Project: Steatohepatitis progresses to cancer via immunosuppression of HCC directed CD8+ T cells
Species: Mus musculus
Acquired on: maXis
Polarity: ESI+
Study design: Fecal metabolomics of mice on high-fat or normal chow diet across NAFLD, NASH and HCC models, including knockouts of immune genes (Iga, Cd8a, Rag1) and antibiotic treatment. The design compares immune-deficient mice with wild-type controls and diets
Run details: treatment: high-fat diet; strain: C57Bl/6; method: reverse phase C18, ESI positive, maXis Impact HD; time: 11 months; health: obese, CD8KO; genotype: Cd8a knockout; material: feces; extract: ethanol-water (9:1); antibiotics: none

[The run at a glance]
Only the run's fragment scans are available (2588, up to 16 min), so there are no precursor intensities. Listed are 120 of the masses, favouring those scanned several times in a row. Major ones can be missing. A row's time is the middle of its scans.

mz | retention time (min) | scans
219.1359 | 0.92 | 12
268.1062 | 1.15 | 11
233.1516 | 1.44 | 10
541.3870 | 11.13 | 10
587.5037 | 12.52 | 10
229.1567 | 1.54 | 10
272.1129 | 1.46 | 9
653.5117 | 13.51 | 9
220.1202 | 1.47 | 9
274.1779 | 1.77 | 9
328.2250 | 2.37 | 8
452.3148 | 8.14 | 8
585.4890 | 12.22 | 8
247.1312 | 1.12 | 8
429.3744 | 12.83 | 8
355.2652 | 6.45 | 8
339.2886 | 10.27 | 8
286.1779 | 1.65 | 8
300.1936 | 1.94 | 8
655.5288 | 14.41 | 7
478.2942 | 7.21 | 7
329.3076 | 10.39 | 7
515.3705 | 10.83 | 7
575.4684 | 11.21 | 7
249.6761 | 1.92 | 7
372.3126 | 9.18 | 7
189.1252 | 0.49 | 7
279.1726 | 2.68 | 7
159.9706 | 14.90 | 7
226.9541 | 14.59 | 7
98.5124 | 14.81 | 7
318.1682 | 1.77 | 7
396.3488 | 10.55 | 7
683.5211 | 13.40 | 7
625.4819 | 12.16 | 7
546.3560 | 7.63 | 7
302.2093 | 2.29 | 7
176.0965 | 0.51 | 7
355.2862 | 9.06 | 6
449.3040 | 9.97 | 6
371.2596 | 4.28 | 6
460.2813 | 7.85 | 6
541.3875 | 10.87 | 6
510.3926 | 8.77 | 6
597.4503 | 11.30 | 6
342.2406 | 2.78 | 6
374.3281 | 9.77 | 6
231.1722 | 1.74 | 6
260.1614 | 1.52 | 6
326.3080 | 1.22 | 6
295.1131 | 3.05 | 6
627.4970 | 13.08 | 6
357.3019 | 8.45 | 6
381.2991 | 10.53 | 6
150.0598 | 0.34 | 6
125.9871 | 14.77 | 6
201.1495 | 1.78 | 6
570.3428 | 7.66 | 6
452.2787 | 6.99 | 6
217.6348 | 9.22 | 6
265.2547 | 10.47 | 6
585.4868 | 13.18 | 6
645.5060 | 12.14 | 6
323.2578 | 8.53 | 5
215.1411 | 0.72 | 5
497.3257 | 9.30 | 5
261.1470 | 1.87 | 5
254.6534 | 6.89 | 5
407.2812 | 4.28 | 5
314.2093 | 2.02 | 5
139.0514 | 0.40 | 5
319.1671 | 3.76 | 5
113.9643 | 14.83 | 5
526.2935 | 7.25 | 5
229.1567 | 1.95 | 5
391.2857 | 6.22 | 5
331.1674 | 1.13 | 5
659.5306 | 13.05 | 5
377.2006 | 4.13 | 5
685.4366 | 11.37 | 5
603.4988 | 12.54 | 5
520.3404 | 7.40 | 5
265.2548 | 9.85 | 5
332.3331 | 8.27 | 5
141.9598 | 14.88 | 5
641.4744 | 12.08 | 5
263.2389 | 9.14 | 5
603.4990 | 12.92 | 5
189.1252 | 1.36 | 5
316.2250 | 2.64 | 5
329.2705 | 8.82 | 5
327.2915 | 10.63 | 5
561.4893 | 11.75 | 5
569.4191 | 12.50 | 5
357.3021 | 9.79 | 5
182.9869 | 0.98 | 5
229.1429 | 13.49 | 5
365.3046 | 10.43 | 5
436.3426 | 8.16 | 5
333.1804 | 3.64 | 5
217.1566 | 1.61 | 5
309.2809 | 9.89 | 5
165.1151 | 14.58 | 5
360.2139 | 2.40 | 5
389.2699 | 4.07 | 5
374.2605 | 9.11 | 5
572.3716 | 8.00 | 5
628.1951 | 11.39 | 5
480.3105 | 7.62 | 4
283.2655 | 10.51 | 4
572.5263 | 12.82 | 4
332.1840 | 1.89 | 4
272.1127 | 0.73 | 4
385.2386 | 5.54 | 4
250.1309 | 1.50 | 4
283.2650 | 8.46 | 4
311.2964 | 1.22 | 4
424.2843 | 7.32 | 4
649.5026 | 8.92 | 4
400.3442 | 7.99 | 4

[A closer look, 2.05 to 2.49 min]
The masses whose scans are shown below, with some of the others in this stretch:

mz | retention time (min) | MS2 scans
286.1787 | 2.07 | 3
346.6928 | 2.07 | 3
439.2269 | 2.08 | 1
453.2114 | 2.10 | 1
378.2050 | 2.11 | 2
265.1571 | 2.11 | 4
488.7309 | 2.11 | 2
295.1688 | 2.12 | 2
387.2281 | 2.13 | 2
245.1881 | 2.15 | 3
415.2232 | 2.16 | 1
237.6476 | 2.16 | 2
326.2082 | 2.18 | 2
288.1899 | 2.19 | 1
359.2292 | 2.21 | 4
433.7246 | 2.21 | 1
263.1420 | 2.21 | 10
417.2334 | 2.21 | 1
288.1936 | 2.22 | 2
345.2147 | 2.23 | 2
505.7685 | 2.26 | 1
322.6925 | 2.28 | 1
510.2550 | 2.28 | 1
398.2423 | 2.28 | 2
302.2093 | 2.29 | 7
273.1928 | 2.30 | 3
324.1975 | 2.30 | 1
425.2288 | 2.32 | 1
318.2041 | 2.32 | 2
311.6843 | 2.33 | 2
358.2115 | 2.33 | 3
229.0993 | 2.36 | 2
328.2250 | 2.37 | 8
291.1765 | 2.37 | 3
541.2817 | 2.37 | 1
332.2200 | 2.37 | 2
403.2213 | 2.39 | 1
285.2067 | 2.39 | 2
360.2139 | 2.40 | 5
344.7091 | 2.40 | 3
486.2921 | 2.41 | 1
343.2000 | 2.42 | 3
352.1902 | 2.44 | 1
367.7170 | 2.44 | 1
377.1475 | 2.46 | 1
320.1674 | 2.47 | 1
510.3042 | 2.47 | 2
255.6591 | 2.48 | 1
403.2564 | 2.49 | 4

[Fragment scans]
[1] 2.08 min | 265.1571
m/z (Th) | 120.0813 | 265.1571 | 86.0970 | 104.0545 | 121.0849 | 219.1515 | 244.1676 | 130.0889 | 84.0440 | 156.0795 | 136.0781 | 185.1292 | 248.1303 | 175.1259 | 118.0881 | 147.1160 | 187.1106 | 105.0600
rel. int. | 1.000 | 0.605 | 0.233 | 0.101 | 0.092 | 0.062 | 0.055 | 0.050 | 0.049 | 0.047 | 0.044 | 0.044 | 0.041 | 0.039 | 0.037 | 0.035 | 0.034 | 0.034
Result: [M+H]+ of C14H20N2O3; probably Phenylalanylvaline, CC(C)C(NC(=O)C(N)Cc1ccccc1)C(=O)O or a near isomer. Likely class: Carboxylic acids and derivatives.
Assigned peaks:
- 265.1571 = C14H21N2O3+ (precursor)
- 248.1303 = C14H18NO3+ loss of NH3
- 219.1515 = C13H19N2O+ loss of CH2O2
- 185.1292 = C9H17N2O2+ loss of C5H4O
- 136.0781 = C8H10NO+ loss of C6H11NO2
- 120.0813 = C8H10N+ loss of C6H11NO3
- 86.0970 = C5H12N+ loss of C9H9NO3
- 84.0440 = C4H6NO+ loss of C10H15NO2

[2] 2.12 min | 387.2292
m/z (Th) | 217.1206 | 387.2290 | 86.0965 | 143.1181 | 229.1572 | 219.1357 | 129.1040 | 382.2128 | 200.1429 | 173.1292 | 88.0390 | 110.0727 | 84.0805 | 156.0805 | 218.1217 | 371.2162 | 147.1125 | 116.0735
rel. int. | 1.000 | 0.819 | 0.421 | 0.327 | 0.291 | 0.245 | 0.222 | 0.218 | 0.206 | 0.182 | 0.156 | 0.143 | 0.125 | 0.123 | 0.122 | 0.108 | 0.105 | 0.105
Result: By mass alone: 88.0390 C3H6NO2+, 86.0965 C5H12N+, 84.0805 C5H10N+. Ranked ion formulas (unconfirmed): C22H31N2O4+ 0.26.

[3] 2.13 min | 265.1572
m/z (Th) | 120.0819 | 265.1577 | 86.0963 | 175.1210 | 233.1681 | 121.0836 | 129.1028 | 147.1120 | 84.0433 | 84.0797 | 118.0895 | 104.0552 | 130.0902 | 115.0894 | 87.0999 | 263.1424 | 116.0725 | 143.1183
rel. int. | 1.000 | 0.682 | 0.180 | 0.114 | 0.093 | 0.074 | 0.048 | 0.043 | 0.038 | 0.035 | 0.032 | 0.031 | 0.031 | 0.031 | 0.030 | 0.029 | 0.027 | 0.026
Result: [M+H]+ of C14H20N2O3; probably Phenylalanylvaline, CC(C)C(NC(=O)C(N)Cc1ccccc1)C(=O)O or a near isomer. Likely class: Carboxylic acids and derivatives.
Assigned peaks:
- 265.1577 = C14H21N2O3+ (precursor)
- 147.1120 = C6H15N2O2+ loss of C8H6O
- 129.1028 = C6H13N2O+ loss of C8H8O2
- 120.0819 = C8H10N+ loss of C6H11NO3
- 86.0963 = C5H12N+ loss of C9H9NO3

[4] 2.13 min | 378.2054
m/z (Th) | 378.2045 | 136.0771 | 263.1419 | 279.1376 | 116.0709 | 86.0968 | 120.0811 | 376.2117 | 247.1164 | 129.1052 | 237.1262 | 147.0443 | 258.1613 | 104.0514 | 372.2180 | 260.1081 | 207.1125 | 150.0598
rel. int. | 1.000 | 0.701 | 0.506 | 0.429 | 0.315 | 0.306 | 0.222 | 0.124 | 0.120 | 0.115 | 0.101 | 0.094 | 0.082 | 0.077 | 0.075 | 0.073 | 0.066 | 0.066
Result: [M+H]+ of C19H27N3O5; a weak lead is Tyr-Val-Pro, CC(C)C(NC(=O)C(N)Cc1ccc(O)cc1)C(=O)N1CCCC1C(=O)O or something close to it. Likely class: Carboxylic acids and derivatives.
Chance of each structure for C19H27N3O5 [M+H]+:
- Tyr-Val-Pro, CC(C)C(NC(=O)C(N)Cc1ccc(O)cc1)C(=O)N1CCCC1C(=O)O (0.10)
- Val-Tyr-Pro, CC(C)C(N)C(=O)NC(Cc1ccc(O)cc1)C(=O)N1CCCC1C(=O)O (0.08)
- other (0.82)
Assigned peaks:
- 378.2045 = C19H28N3O5+ (precursor)
- 263.1419 = C14H19N2O3+ loss of C5H9NO2
- 260.1081 = C18H14NO+
- 258.1613 = C15H20N3O+ loss of C4H8O4
- 207.1125 = C11H15N2O2+ loss of C8H13NO3
- 147.0443 = C9H7O2+
- 136.0771 = C8H10NO+
- 120.0811 = C8H10N+
- 116.0709 = C5H10NO2+
- 104.0514 = C7H6N+
- 86.0968 = C5H12N+

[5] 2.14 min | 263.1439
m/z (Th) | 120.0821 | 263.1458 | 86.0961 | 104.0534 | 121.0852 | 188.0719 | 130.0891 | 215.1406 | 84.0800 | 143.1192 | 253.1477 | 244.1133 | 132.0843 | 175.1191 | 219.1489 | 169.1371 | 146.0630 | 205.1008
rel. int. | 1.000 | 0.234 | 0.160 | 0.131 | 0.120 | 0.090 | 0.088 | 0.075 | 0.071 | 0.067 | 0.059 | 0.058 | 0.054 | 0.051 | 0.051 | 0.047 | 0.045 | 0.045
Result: C11H23N2O3S+; most likely C11H22N2O3S as [M+H]+. No structure assigned. Likely class: Carboxylic acids and derivatives. A better scan would help confirm this.
Chance of each structure for C11H22N2O3S [M+H]+:
- H-Ile-Met-OH, CCC(C)C(N)C(=O)NC(CCSC)C(=O)O (0.07)
- Leu-met, CSCCC(NC(=O)C(N)CC(C)C)C(=O)O (0.03)
- other (0.90)
Assigned peaks:
- 263.1458 = C11H23N2O3S+ (precursor)
- 215.1406 = C10H19N2O3+ loss of CH4S
- 205.1008 = C8H17N2O2S+ loss of C3H6O
- 146.0630 = C6H12NOS+ loss of C5H11NO2
- 143.1192 = C7H15N2O+ loss of C4H8O2S
- 132.0843 = C6H14NS+ loss of C5H9NO3
- 120.0821 = C8H10N+
- 104.0534 = C4H10NS+ loss of C7H13NO3
- 86.0961 = C5H12N+ loss of C6H11NO3S
- 84.0800 = C5H10N+ loss of C6H13NO3S

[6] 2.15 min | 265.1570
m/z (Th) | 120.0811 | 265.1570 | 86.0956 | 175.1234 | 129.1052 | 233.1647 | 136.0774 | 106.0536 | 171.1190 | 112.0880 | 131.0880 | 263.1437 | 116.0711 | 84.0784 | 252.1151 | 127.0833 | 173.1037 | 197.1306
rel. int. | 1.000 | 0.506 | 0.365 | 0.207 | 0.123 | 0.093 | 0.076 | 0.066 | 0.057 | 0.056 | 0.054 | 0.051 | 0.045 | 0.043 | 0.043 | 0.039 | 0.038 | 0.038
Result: [M+H]+ of C14H20N2O3; probably Phenylalanylvaline, CC(C)C(NC(=O)C(N)Cc1ccccc1)C(=O)O or a near isomer. Likely class: Carboxylic acids and derivatives.
Assigned peaks:
- 265.1570 = C14H21N2O3+ (precursor)
- 175.1234 = C11H15N2+ loss of C3H6O3
- 171.1190 = C13H15+ loss of CH6N2O3
- 136.0774 = C8H10NO+ loss of C6H11NO2
- 120.0811 = C8H10N+ loss of C6H11NO3
- 116.0711 = C5H10NO2+ loss of C9H11NO
- 86.0956 = C5H12N+ loss of C9H9NO3

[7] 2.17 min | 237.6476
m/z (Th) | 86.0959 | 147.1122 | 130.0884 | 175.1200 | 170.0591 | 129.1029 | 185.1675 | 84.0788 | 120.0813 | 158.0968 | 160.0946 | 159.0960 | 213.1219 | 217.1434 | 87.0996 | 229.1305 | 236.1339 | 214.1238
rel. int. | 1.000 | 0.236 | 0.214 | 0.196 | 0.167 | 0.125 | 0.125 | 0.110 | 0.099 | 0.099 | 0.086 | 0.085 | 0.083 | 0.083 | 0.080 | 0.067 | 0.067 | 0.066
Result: Not annotated.

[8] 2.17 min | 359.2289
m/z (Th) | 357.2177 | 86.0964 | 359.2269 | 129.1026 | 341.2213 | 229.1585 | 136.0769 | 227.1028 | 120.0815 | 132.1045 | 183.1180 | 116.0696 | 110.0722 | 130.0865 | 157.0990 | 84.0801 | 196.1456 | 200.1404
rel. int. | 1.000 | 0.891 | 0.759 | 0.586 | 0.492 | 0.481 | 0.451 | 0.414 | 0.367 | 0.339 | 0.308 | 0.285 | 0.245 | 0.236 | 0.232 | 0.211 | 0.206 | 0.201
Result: C16H31N4O5+; most likely C16H30N4O5 as [M+H]+. No structure assigned. A better scan would help confirm this.
Assigned peaks:
- 359.2269 = C16H31N4O5+ (precursor)
- 341.2213 = C16H29N4O4+ loss of H2O
- 227.1028 = C10H15N2O4+ loss of C6H16N2O
- 200.1404 = C9H18N3O2+ loss of C7H13NO3
- 196.1456 = C10H18N3O+ loss of C6H13NO4
- 183.1180 = C14H15+
- 157.0990 = C7H13N2O2+
- 136.0769 = C8H10NO+
- 130.0865 = C6H12NO2+
- 129.1026 = C6H13N2O+
- 120.0815 = C8H10N+
- 110.0722 = C5H8N3+
- 86.0964 = C5H12N+
- 84.0801 = C5H10N+

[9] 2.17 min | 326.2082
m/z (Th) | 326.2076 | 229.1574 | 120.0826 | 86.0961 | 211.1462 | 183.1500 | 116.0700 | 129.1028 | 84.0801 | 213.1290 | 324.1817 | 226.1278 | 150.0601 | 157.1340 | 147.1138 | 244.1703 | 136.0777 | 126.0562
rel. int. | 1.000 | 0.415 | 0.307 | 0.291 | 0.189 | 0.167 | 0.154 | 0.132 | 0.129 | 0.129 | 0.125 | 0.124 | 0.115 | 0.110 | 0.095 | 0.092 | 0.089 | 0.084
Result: C16H28N3O4+; most likely C16H27N3O4 as [M+H]+. No structure assigned. A better scan would help confirm this.
Chance of each structure for C16H27N3O4 [M+H]+:
- Pro-Pro-Ile, CCC(C)C(NC(=O)C1CCCN1C(=O)C1CCCN1)C(=O)O (0.07)
- Pro-Ile-Pro, CCC(C)C(NC(=O)C1CCCN1)C(=O)N1CCCC1C(=O)O (0.03)
- other (0.90)
Assigned peaks:
- 326.2076 = C16H28N3O4+ (precursor)
- 229.1574 = C11H21N2O3+ loss of C5H7NO
- 213.1290 = C15H17O+
- 211.1462 = C11H19N2O2+ loss of C5H9NO2
- 183.1500 = C10H19N2O+ loss of C6H9NO3
- 157.1340 = C8H17N2O+ loss of C8H11NO3
- 147.1138 = C6H15N2O2+ loss of C10H13NO2
- 136.0777 = C8H10NO+ loss of C8H18N2O3
- 129.1028 = C6H13N2O+ loss of C10H15NO3
- 126.0562 = C6H8NO2+
- 120.0826 = C8H10N+
- 116.0700 = C5H10NO2+
- 86.0961 = C5H12N+
- 84.0801 = C5H10N+

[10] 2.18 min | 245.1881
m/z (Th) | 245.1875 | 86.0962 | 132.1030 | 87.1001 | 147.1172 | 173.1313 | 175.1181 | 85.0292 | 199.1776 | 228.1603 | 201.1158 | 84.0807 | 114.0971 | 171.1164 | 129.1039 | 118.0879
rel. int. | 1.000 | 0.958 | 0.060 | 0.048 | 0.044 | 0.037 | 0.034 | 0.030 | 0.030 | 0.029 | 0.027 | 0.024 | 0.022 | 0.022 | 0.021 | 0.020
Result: [M+H]+ of C12H24N2O3; probably H-Ile-Leu-OH, CCC(C)C(N)C(=O)NC(CC(C)C)C(=O)O or a near isomer. Likely class: Carboxylic acids and derivatives.
Assigned peaks:
- 245.1875 = C12H25N2O3+ (precursor)
- 147.1172 = C11H15+
- 132.1030 = C6H14NO2+ loss of C6H11NO
- 86.0962 = C5H12N+ loss of C7H13NO3

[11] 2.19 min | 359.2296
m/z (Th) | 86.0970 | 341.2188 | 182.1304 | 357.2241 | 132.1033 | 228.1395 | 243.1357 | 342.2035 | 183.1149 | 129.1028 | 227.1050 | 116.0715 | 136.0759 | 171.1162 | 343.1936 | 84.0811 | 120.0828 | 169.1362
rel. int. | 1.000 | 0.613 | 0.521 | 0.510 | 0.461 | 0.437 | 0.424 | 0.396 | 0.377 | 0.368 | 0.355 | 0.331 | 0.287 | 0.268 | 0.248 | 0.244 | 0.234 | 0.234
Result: Mass differences fit NH3 to 342.2035, H2O to 341.2188. Ranked ion formulas (unconfirmed): C16H31N4O5+ 0.78. If right, neutral C16H30N4O5, [M+H]+. Under C16H31N4O5+: assigned ions: 342.2035 C16H28N3O5+, 341.2188 C16H29N4O4+, 243.1357 C11H19N2O4+, 228.1395 C15H18NO+, 227.1050 C10H15N2O4+, 183.1149 C9H15N2O2+, 182.1304 C9H16N3O+, 171.1162 C13H15+, 169.1362 C9H17N2O+, 136.0759 C8H10NO+, 132.1033 C6H14NO2+, 129.1028 C6H13N2O+, 120.0828 C8H10N+, 116.0715 C5H10NO2+, 86.0970 C5H12N+, 84.0811 C5H10N+.

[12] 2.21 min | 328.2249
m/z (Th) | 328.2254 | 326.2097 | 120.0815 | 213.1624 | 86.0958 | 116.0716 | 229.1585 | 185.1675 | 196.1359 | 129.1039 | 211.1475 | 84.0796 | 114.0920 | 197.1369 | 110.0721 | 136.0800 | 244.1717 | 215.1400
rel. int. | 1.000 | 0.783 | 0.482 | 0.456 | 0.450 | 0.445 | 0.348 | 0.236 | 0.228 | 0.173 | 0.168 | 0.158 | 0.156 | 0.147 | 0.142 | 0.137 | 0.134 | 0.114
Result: C16H30N3O4+; most likely C16H29N3O4 as [M+H]+. No structure assigned.
Assigned peaks:
- 328.2254 = C16H30N3O4+ (precursor)
- 215.1400 = C10H19N2O3+ loss of C6H11NO
- 213.1624 = C11H21N2O2+ loss of C5H9NO2
- 196.1359 = C11H18NO2+ loss of C5H12N2O2
- 185.1675 = C10H21N2O+ loss of C6H9NO3
- 129.1039 = C6H13N2O+ loss of C10H17NO3
- 120.0815 = C8H10N+
- 116.0716 = C5H10NO2+
- 114.0920 = C6H12NO+
- 110.0721 = C5H8N3+
- 86.0958 = C5H12N+
- 84.0796 = C5H10N+

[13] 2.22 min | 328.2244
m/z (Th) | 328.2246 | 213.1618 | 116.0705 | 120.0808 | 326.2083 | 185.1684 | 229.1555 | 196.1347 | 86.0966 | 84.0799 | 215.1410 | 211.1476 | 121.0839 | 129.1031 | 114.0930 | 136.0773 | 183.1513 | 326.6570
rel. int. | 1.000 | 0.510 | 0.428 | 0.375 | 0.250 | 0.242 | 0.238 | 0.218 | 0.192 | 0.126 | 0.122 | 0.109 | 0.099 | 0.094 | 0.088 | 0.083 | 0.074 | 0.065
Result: [M+H]+ of C16H29N3O4; a weak lead is Ile-Val-Pro, CCC(C)C(N)C(=O)NC(C(=O)N1CCCC1C(=O)O)C(C)C or something close to it.
Chance of each structure for C16H29N3O4 [M+H]+:
- Leu-Val-Pro, CC(C)CC(N)C(=O)NC(C(=O)N1CCCC1C(=O)O)C(C)C (0.06)
- Ile-Val-Pro, CCC(C)C(N)C(=O)NC(C(=O)N1CCCC1C(=O)O)C(C)C (0.06)
- other (0.88)
Assigned peaks:
- 328.2246 = C16H30N3O4+ (precursor)
- 229.1555 = C11H21N2O3+ loss of C5H9NO
- 215.1410 = C10H19N2O3+ loss of C6H11NO
- 213.1618 = C11H21N2O2+ loss of C5H9NO2
- 196.1347 = C11H18NO2+ loss of C5H12N2O2
- 183.1513 = C10H19N2O+ loss of C6H11NO3
- 136.0773 = C8H10NO+ loss of C8H20N2O3
- 129.1031 = C6H13N2O+ loss of C10H17NO3
- 120.0808 = C8H10N+
- 116.0705 = C5H10NO2+
- 114.0930 = C6H12NO+
- 86.0966 = C5H12N+
- 84.0799 = C5H10N+

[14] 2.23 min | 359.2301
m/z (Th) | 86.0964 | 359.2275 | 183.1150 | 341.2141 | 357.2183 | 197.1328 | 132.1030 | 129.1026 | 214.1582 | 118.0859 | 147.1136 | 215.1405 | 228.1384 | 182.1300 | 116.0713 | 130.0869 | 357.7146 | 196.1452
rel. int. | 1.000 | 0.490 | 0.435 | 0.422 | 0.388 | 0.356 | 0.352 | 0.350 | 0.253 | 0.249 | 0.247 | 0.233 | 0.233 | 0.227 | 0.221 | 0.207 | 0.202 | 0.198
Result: Ion formula probably C16H31N4O5+.
Chance of each structure for C16H30N4O5 [M+H]+:
- Leu-Asn-Ile, CCC(C)C(NC(=O)C(CC(N)=O)NC(=O)C(N)CC(C)C)C(=O)O (0.14)
- CCC(C)C(NC(=O)C(NC(=O)CNC(=O)CN)C(C)CC)C(=O)O (in silico) (0.03)
- other (0.83)
Assigned peaks:
- 359.2275 = C16H31N4O5+ (precursor)
- 228.1384 = C15H18NO+
- 215.1405 = C10H19N2O3+ loss of C6H12N2O2
- 196.1452 = C10H18N3O+ loss of C6H13NO4
- 183.1150 = C9H15N2O2+ loss of C7H16N2O3
- 182.1300 = C9H16N3O+ loss of C7H15NO4
- 147.1136 = C6H15N2O2+
- 132.1030 = C6H14NO2+
- 130.0869 = C6H12NO2+
- 129.1026 = C6H13N2O+
- 118.0859 = C5H12NO2+
- 116.0713 = C5H10NO2+
- 86.0964 = C5H12N+

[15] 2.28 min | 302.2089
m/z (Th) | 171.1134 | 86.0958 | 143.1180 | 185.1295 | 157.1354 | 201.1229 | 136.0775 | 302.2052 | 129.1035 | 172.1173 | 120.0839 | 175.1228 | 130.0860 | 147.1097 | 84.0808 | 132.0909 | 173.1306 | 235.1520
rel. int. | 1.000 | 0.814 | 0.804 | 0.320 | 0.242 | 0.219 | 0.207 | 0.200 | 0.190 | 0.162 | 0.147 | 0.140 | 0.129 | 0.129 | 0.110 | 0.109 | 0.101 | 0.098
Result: C14H28N3O4+; most likely C14H27N3O4 as [M+H]+. No structure assigned. A better scan would help confirm this.
Chance of each structure for C14H27N3O4 [M+H]+:
- Ala-Leu-Val, CC(C)CC(NC(=O)C(C)N)C(=O)NC(C(=O)O)C(C)C (0.16)
- Ala-Ile-Val, CCC(C)C(NC(=O)C(C)N)C(=O)NC(C(=O)O)C(C)C (0.08)
- Ala-Val-Leu, CC(C)CC(NC(=O)C(NC(=O)C(C)N)C(C)C)C(=O)O (0.03)
- other (0.73)
Assigned peaks:
- 302.2052 = C14H28N3O4+ (precursor)
- 201.1229 = C9H17N2O3+ loss of C5H11NO
- 185.1295 = C9H17N2O2+ loss of C5H11NO2
- 175.1228 = C11H15N2+
- 173.1306 = C8H17N2O2+ loss of C6H11NO2
- 171.1134 = C8H15N2O2+ loss of C6H13NO2
- 157.1354 = C8H17N2O+ loss of C6H11NO3
- 143.1180 = C7H15N2O+ loss of C7H13NO3
- 136.0775 = C8H10NO+
- 130.0860 = C6H12NO2+ loss of C8H16N2O2
- 129.1035 = C6H13N2O+ loss of C8H15NO3
- 86.0958 = C5H12N+
- 84.0808 = C5H10N+

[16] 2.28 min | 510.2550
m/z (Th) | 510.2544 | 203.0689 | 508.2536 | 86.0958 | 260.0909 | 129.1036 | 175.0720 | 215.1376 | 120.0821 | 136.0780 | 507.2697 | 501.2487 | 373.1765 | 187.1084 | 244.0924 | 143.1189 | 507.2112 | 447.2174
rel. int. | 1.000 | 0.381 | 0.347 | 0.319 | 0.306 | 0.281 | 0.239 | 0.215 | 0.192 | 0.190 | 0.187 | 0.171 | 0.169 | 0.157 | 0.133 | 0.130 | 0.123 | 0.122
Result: By mass alone: 86.0958 C5H12N+.

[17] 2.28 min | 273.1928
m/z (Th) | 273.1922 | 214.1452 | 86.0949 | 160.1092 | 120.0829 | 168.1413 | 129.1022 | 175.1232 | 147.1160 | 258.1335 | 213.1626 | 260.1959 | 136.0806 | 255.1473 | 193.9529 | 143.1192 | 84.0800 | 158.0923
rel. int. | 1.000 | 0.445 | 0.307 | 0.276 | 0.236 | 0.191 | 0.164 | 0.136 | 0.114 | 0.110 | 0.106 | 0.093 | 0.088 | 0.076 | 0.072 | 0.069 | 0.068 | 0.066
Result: C12H25N4O3+; most likely C12H24N4O3 as [M+H]+. No structure assigned. Likely class: Carboxylic acids and derivatives. A better scan would help confirm this.
Chance of each structure for C12H24N4O3 [M+H]+:
- CCC(C)C(NC(=O)CCCCNC(=N)N)C(=O)O (in silico) (0.10)
- CC(C)CC(NC(=O)CCCCNC(=N)N)C(=O)O (in silico) (0.06)
- other (0.84)
Assigned peaks:
- 273.1922 = C12H25N4O3+ (precursor)
- 214.1452 = C11H20NO3+ loss of CH5N3
- 213.1626 = C11H21N2O2+ loss of CH4N2O
- 175.1232 = C11H15N2+
- 160.1092 = C6H14N3O2+ loss of C6H11NO
- 158.0923 = C6H12N3O2+ loss of C6H13NO
- 143.1192 = C7H15N2O+ loss of C5H10N2O2
- 129.1022 = C6H13N2O+ loss of C6H12N2O2
- 120.0829 = C8H10N+
- 86.0949 = C5H12N+ loss of C7H13N3O3
- 84.0800 = C5H10N+ loss of C7H15N3O3

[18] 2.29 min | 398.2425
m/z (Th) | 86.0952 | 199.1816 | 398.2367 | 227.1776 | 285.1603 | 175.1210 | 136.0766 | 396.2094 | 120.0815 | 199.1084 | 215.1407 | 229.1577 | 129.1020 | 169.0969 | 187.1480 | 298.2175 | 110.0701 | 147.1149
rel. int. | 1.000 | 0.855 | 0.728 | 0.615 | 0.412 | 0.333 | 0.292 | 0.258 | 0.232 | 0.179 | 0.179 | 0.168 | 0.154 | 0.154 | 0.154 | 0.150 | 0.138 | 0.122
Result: By mass alone: 86.0952 C5H12N+.

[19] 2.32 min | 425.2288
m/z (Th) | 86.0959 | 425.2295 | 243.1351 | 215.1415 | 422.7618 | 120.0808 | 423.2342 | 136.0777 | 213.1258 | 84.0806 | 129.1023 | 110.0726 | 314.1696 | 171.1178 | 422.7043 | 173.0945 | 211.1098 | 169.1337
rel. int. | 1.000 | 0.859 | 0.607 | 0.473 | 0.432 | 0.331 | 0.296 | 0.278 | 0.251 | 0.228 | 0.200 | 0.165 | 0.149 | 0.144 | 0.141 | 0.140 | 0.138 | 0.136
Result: By mass alone: 86.0959 C5H12N+, 84.0806 C5H10N+. Ranked ion formulas (unconfirmed): C21H33N2O7+ 0.16.

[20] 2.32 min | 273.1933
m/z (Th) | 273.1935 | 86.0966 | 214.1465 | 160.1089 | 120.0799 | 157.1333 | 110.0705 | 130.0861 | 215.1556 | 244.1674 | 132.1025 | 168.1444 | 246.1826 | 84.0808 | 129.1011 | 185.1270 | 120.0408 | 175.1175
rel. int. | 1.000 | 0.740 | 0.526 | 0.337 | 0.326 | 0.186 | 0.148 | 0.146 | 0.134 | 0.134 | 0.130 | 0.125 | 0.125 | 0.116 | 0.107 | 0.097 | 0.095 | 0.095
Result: C12H25N4O3+; most likely C12H24N4O3 as [M+H]+. No structure assigned. Likely class: Carboxylic acids and derivatives. A better scan would help confirm this.
Chance of each structure for C12H24N4O3 [M+H]+:
- CCC(C)C(NC(=O)CCCCNC(=N)N)C(=O)O (in silico) (0.11)
- CC(C)CC(NC(=O)CCCCNC(=N)N)C(=O)O (in silico) (0.07)
- other (0.82)
Assigned peaks:
- 273.1935 = C12H25N4O3+ (precursor)
- 246.1826 = C11H24N3O3+ loss of HCN
- 244.1674 = C11H22N3O3+ loss of CH3N
- 214.1465 = C11H20NO3+ loss of CH5N3
- 160.1089 = C6H14N3O2+ loss of C6H11NO
- 157.1333 = C8H17N2O+ loss of C4H8N2O2
- 132.1025 = C6H14NO2+ loss of C6H11N3O
- 130.0861 = C6H12NO2+ loss of C6H13N3O
- 129.1011 = C6H13N2O+ loss of C6H12N2O2
- 120.0799 = C8H10N+
- 110.0705 = C5H8N3+ loss of C7H17NO3
- 86.0966 = C5H12N+ loss of C7H13N3O3
- 84.0808 = C5H10N+ loss of C7H15N3O3

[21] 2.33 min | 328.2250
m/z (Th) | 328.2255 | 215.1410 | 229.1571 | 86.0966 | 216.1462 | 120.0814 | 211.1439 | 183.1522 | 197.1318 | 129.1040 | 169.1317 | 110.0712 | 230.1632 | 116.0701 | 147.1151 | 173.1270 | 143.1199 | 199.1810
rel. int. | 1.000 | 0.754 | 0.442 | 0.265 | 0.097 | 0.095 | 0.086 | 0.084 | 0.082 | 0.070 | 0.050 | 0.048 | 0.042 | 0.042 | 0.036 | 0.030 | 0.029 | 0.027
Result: C16H30N3O4+; most likely C16H29N3O4 as [M+H]+. No structure assigned.
Chance of each structure for C16H29N3O4 [M+H]+:
- CCC(C)C(NC(=O)C1CCCN1C(=O)C(N)C(C)C)C(=O)O (0.24)
- Diprotin B, CC(C)CC(NC(=O)C1CCCN1C(=O)C(N)C(C)C)C(=O)O (0.17)
- Ile-Pro-Val, CCC(C)C(N)C(=O)N1CCCC1C(=O)NC(C(=O)O)C(C)C (0.07)
- other (0.52)
Assigned peaks:
- 328.2255 = C16H30N3O4+ (precursor)
- 229.1571 = C11H21N2O3+ loss of C5H9NO
- 215.1410 = C10H19N2O3+ loss of C6H11NO
- 211.1439 = C11H19N2O2+ loss of C5H11NO2
- 197.1318 = C15H17+
- 147.1151 = C6H15N2O2+ loss of C10H15NO2
- 129.1040 = C6H13N2O+ loss of C10H17NO3
- 120.0814 = C8H10N+
- 116.0701 = C5H10NO2+
- 110.0712 = C5H8N3+
- 86.0966 = C5H12N+

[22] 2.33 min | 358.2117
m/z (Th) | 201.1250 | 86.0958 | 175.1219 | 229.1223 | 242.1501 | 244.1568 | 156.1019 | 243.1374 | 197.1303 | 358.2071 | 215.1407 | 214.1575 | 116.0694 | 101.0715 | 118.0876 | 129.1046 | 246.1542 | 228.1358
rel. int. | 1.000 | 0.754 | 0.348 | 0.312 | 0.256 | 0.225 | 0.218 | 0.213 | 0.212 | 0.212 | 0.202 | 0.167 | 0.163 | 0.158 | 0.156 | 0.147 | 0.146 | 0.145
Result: By mass alone: 129.1046 C6H13N2O+, 118.0876 C5H12NO2+, 116.0694 C5H10NO2+, 101.0715 C4H9N2O+, 86.0958 C5H12N+.

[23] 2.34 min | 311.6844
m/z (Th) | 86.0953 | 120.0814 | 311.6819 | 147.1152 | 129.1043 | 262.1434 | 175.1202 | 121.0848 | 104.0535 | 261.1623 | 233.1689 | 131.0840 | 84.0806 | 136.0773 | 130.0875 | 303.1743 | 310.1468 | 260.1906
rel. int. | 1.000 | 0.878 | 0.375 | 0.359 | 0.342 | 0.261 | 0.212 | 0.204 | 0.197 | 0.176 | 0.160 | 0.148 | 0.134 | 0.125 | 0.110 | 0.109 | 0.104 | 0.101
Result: By mass alone: 86.0953 C5H12N+, 84.0806 C5H10N+.

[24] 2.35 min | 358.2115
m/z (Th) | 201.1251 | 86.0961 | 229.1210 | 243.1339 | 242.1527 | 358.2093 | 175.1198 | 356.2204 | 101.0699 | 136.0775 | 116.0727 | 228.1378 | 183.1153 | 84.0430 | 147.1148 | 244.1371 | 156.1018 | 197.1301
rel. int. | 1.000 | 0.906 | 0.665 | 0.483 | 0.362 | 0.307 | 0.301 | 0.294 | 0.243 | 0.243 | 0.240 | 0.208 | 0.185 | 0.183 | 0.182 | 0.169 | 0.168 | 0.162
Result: By mass alone: 116.0727 C5H10NO2+, 101.0699 C4H9N2O+, 86.0961 C5H12N+.

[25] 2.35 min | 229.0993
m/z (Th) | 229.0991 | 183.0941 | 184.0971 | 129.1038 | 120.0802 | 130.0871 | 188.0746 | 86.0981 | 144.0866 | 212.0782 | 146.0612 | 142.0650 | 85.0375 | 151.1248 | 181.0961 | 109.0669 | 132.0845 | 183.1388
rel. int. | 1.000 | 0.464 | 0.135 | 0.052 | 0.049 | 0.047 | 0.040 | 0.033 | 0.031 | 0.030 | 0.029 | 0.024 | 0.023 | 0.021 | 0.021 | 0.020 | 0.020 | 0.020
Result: [M+H]+ of C13H12N2O2; best candidate, uncertain: CC1=NC(C(=O)O)Cc2c1[nH]c1ccccc21. A better scan would help confirm this.
Chance of each structure for C13H12N2O2 [M+H]+:
- CC1=NC(C(=O)O)Cc2c1[nH]c1ccccc21 (0.67)
- other (0.33)
Assigned peaks:
- 229.0991 = C13H13N2O2+ (precursor)
- 183.0941 = C12H11N2+ loss of CH2O2
- 146.0612 = C9H8NO+ loss of C4H5NO
- 142.0650 = C10H8N+ loss of C3H5NO2
- 120.0802 = C8H10N+ loss of C5H3NO2
- 109.0669 = C7H9O+ loss of C6H4N2O

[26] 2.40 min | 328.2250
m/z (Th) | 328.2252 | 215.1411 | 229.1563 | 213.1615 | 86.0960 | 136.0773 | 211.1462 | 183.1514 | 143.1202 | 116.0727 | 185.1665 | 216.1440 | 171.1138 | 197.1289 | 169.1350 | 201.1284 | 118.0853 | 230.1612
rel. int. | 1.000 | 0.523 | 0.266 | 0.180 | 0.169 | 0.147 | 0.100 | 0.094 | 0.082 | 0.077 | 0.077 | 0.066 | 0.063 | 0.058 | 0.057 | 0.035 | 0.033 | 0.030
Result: [M+H]+ of C16H29N3O4; a weak lead is Ile-Pro-Val, CCC(C)C(N)C(=O)N1CCCC1C(=O)NC(C(=O)O)C(C)C or something close to it.
Chance of each structure for C16H29N3O4 [M+H]+:
- Ile-Pro-Val, CCC(C)C(N)C(=O)N1CCCC1C(=O)NC(C(=O)O)C(C)C (0.14)
- Leu-Pro-Val, CC(C)CC(N)C(=O)N1CCCC1C(=O)NC(C(=O)O)C(C)C (0.06)
- Leu-Val-Pro, CC(C)CC(N)C(=O)NC(C(=O)N1CCCC1C(=O)O)C(C)C (0.03)
- other (0.77)
Assigned peaks:
- 328.2252 = C16H30N3O4+ (precursor)
- 229.1563 = C11H21N2O3+ loss of C5H9NO
- 215.1411 = C10H19N2O3+ loss of C6H11NO
- 213.1615 = C11H21N2O2+ loss of C5H9NO2
- 211.1462 = C11H19N2O2+ loss of C5H11NO2
- 201.1284 = C14H17O+
- 197.1289 = C10H17N2O2+ loss of C6H13NO2
- 185.1665 = C10H21N2O+ loss of C6H9NO3
- 183.1514 = C10H19N2O+ loss of C6H11NO3
- 171.1138 = C8H15N2O2+ loss of C8H15NO2
- 169.1350 = C9H17N2O+ loss of C7H13NO3
- 143.1202 = C7H15N2O+ loss of C9H15NO3
- 136.0773 = C8H10NO+ loss of C8H20N2O3
- 118.0853 = C5H12NO2+
- 116.0727 = C5H10NO2+
- 86.0960 = C5H12N+

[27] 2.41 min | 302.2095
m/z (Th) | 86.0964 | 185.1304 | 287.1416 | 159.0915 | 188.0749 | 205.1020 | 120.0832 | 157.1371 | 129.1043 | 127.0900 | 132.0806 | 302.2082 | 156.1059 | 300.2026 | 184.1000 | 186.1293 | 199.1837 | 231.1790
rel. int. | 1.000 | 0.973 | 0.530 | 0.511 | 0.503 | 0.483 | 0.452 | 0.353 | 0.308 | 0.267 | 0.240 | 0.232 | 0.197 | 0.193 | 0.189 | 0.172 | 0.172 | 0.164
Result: C14H28N3O4+; most likely C14H27N3O4 as [M+H]+. No structure assigned. A better scan would help confirm this.
Chance of each structure for C14H27N3O4 [M+H]+:
- Ala-Leu-Val, CC(C)CC(NC(=O)C(C)N)C(=O)NC(C(=O)O)C(C)C (0.16)
- Ala-Ile-Val, CCC(C)C(NC(=O)C(C)N)C(=O)NC(C(=O)O)C(C)C (0.08)
- Ala-Val-Leu, CC(C)CC(NC(=O)C(NC(=O)C(C)N)C(C)C)C(=O)O (0.03)
- other (0.73)
Assigned peaks:
- 302.2082 = C14H28N3O4+ (precursor)
- 199.1837 = C11H23N2O+ loss of C3H5NO3
- 186.1293 = C13H16N+
- 185.1304 = C9H17N2O2+ loss of C5H11NO2
- 159.0915 = C10H11N2+
- 132.0806 = C9H10N+
- 129.1043 = C6H13N2O+ loss of C8H15NO3
- 86.0964 = C5H12N+

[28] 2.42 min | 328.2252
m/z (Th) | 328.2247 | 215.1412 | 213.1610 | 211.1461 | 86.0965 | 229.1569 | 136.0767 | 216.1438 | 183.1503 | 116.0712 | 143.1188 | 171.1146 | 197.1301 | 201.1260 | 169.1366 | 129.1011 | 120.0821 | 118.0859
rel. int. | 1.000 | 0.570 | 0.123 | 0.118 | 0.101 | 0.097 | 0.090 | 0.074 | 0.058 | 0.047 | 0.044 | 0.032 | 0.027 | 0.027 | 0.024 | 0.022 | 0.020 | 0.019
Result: [M+H]+ of C16H29N3O4; a weak lead is Ile-Pro-Val, CCC(C)C(N)C(=O)N1CCCC1C(=O)NC(C(=O)O)C(C)C or something close to it.
Chance of each structure for C16H29N3O4 [M+H]+:
- Ile-Pro-Val, CCC(C)C(N)C(=O)N1CCCC1C(=O)NC(C(=O)O)C(C)C (0.14)
- Leu-Pro-Val, CC(C)CC(N)C(=O)N1CCCC1C(=O)NC(C(=O)O)C(C)C (0.06)
- Leu-Val-Pro, CC(C)CC(N)C(=O)NC(C(=O)N1CCCC1C(=O)O)C(C)C (0.03)
- other (0.77)
Assigned peaks:
- 328.2247 = C16H30N3O4+ (precursor)
- 229.1569 = C11H21N2O3+ loss of C5H9NO
- 215.1412 = C10H19N2O3+ loss of C6H11NO
- 213.1610 = C11H21N2O2+ loss of C5H9NO2
- 211.1461 = C11H19N2O2+ loss of C5H11NO2
- 197.1301 = C10H17N2O2+ loss of C6H13NO2
- 183.1503 = C10H19N2O+ loss of C6H11NO3
- 171.1146 = C8H15N2O2+ loss of C8H15NO2
- 143.1188 = C7H15N2O+ loss of C9H15NO3
- 136.0767 = C8H10NO+ loss of C8H20N2O3
- 116.0712 = C5H10NO2+
- 86.0965 = C5H12N+

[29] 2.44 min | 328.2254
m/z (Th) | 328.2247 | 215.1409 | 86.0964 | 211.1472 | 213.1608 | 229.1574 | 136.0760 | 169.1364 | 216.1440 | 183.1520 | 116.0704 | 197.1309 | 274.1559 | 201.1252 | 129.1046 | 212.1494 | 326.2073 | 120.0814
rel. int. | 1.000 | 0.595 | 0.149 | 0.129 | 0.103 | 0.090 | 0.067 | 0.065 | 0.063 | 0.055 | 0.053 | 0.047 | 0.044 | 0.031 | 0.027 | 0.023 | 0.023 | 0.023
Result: [M+H]+ of C16H29N3O4; a weak lead is Ile-Pro-Val, CCC(C)C(N)C(=O)N1CCCC1C(=O)NC(C(=O)O)C(C)C or something close to it.
Chance of each structure for C16H29N3O4 [M+H]+:
- Ile-Pro-Val, CCC(C)C(N)C(=O)N1CCCC1C(=O)NC(C(=O)O)C(C)C (0.14)
- Leu-Pro-Val, CC(C)CC(N)C(=O)N1CCCC1C(=O)NC(C(=O)O)C(C)C (0.06)
- Leu-Val-Pro, CC(C)CC(N)C(=O)NC(C(=O)N1CCCC1C(=O)O)C(C)C (0.03)
- other (0.77)
Assigned peaks:
- 328.2247 = C16H30N3O4+ (precursor)
- 229.1574 = C11H21N2O3+ loss of C5H9NO
- 215.1409 = C10H19N2O3+ loss of C6H11NO
- 213.1608 = C11H21N2O2+ loss of C5H9NO2
- 211.1472 = C11H19N2O2+ loss of C5H11NO2
- 201.1252 = C9H17N2O3+ loss of C7H13NO
- 197.1309 = C10H17N2O2+ loss of C6H13NO2
- 183.1520 = C10H19N2O+ loss of C6H11NO3
- 136.0760 = C8H10NO+ loss of C8H20N2O3
- 129.1046 = C6H13N2O+ loss of C10H17NO3
- 116.0704 = C5H10NO2+
- 86.0964 = C5H12N+

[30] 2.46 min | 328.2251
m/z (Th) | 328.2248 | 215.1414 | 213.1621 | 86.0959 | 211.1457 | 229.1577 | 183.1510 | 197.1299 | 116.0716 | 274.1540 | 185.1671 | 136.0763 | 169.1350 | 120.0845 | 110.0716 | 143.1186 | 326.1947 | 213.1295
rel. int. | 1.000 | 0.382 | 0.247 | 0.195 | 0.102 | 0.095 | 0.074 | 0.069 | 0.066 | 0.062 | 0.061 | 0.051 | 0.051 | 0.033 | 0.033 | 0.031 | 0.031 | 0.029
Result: [M+H]+ of C16H29N3O4; a weak lead is Ile-Pro-Val, CCC(C)C(N)C(=O)N1CCCC1C(=O)NC(C(=O)O)C(C)C or something close to it.
Chance of each structure for C16H29N3O4 [M+H]+:
- Ile-Pro-Val, CCC(C)C(N)C(=O)N1CCCC1C(=O)NC(C(=O)O)C(C)C (0.14)
- Leu-Pro-Val, CC(C)CC(N)C(=O)N1CCCC1C(=O)NC(C(=O)O)C(C)C (0.06)
- Leu-Val-Pro, CC(C)CC(N)C(=O)NC(C(=O)N1CCCC1C(=O)O)C(C)C (0.03)
- other (0.77)
Assigned peaks:
- 328.2248 = C16H30N3O4+ (precursor)
- 213.1621 = C11H21N2O2+ loss of C5H9NO2
- 213.1295 = C15H17O+
- 211.1457 = C11H19N2O2+ loss of C5H11NO2
- 197.1299 = C10H17N2O2+ loss of C6H13NO2
- 185.1671 = C10H21N2O+ loss of C6H9NO3
- 183.1510 = C10H19N2O+ loss of C6H11NO3
- 169.1350 = C9H17N2O+ loss of C7H13NO3
- 143.1186 = C7H15N2O+ loss of C9H15NO3
- 136.0763 = C8H10NO+ loss of C8H20N2O3
- 116.0716 = C5H10NO2+
- 110.0716 = C5H8N3+
- 86.0959 = C5H12N+

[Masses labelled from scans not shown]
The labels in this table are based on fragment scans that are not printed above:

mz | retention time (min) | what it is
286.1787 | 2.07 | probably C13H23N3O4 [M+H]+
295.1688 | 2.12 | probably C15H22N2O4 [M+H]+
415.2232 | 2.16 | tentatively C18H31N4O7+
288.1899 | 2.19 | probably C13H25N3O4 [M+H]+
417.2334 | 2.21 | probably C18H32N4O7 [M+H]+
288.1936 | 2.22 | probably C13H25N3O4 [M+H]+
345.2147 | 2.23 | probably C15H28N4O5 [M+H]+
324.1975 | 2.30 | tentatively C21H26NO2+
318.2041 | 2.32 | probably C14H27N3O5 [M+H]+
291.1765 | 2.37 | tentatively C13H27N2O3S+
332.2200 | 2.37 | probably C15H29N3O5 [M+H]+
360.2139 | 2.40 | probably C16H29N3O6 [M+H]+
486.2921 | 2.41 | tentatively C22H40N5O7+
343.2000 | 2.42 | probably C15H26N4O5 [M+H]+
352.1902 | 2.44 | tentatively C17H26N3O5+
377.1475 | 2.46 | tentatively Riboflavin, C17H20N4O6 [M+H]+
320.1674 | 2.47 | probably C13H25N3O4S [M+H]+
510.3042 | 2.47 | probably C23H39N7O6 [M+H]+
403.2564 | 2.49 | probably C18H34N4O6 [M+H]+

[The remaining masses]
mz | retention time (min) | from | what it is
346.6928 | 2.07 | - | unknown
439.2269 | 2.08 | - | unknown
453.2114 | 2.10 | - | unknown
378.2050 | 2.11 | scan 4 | tentatively Tyr-Val-Pro or an isomer, C19H27N3O5 [M+H]+
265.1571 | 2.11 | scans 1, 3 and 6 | likely Phenylalanylvaline or an isomer, C14H20N2O3 [M+H]+
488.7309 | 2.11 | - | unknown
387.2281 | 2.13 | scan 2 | unknown
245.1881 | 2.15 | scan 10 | likely H-Ile-Leu-OH or an isomer, C12H24N2O3 [M+H]+
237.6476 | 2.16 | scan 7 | unknown
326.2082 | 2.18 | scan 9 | probably C16H27N3O4 [M+H]+
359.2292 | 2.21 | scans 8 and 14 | probably C16H30N4O5 [M+H]+
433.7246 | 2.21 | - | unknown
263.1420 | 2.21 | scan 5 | probably C11H22N2O3S [M+H]+
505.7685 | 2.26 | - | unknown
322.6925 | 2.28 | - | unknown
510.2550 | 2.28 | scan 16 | unknown
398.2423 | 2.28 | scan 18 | unknown
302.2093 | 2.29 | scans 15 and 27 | probably C14H27N3O4 [M+H]+
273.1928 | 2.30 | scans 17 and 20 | probably C12H24N4O3 [M+H]+
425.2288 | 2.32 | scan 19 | unknown
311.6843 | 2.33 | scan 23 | unknown
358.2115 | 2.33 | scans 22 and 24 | unknown
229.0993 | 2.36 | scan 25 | tentatively CC1=NC(C(=O)O)Cc2c1[nH]c1ccccc21, C13H12N2O2 [M+H]+
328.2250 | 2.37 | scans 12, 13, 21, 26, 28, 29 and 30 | tentatively Ile-Val-Pro or an isomer, C16H29N3O4 [M+H]+
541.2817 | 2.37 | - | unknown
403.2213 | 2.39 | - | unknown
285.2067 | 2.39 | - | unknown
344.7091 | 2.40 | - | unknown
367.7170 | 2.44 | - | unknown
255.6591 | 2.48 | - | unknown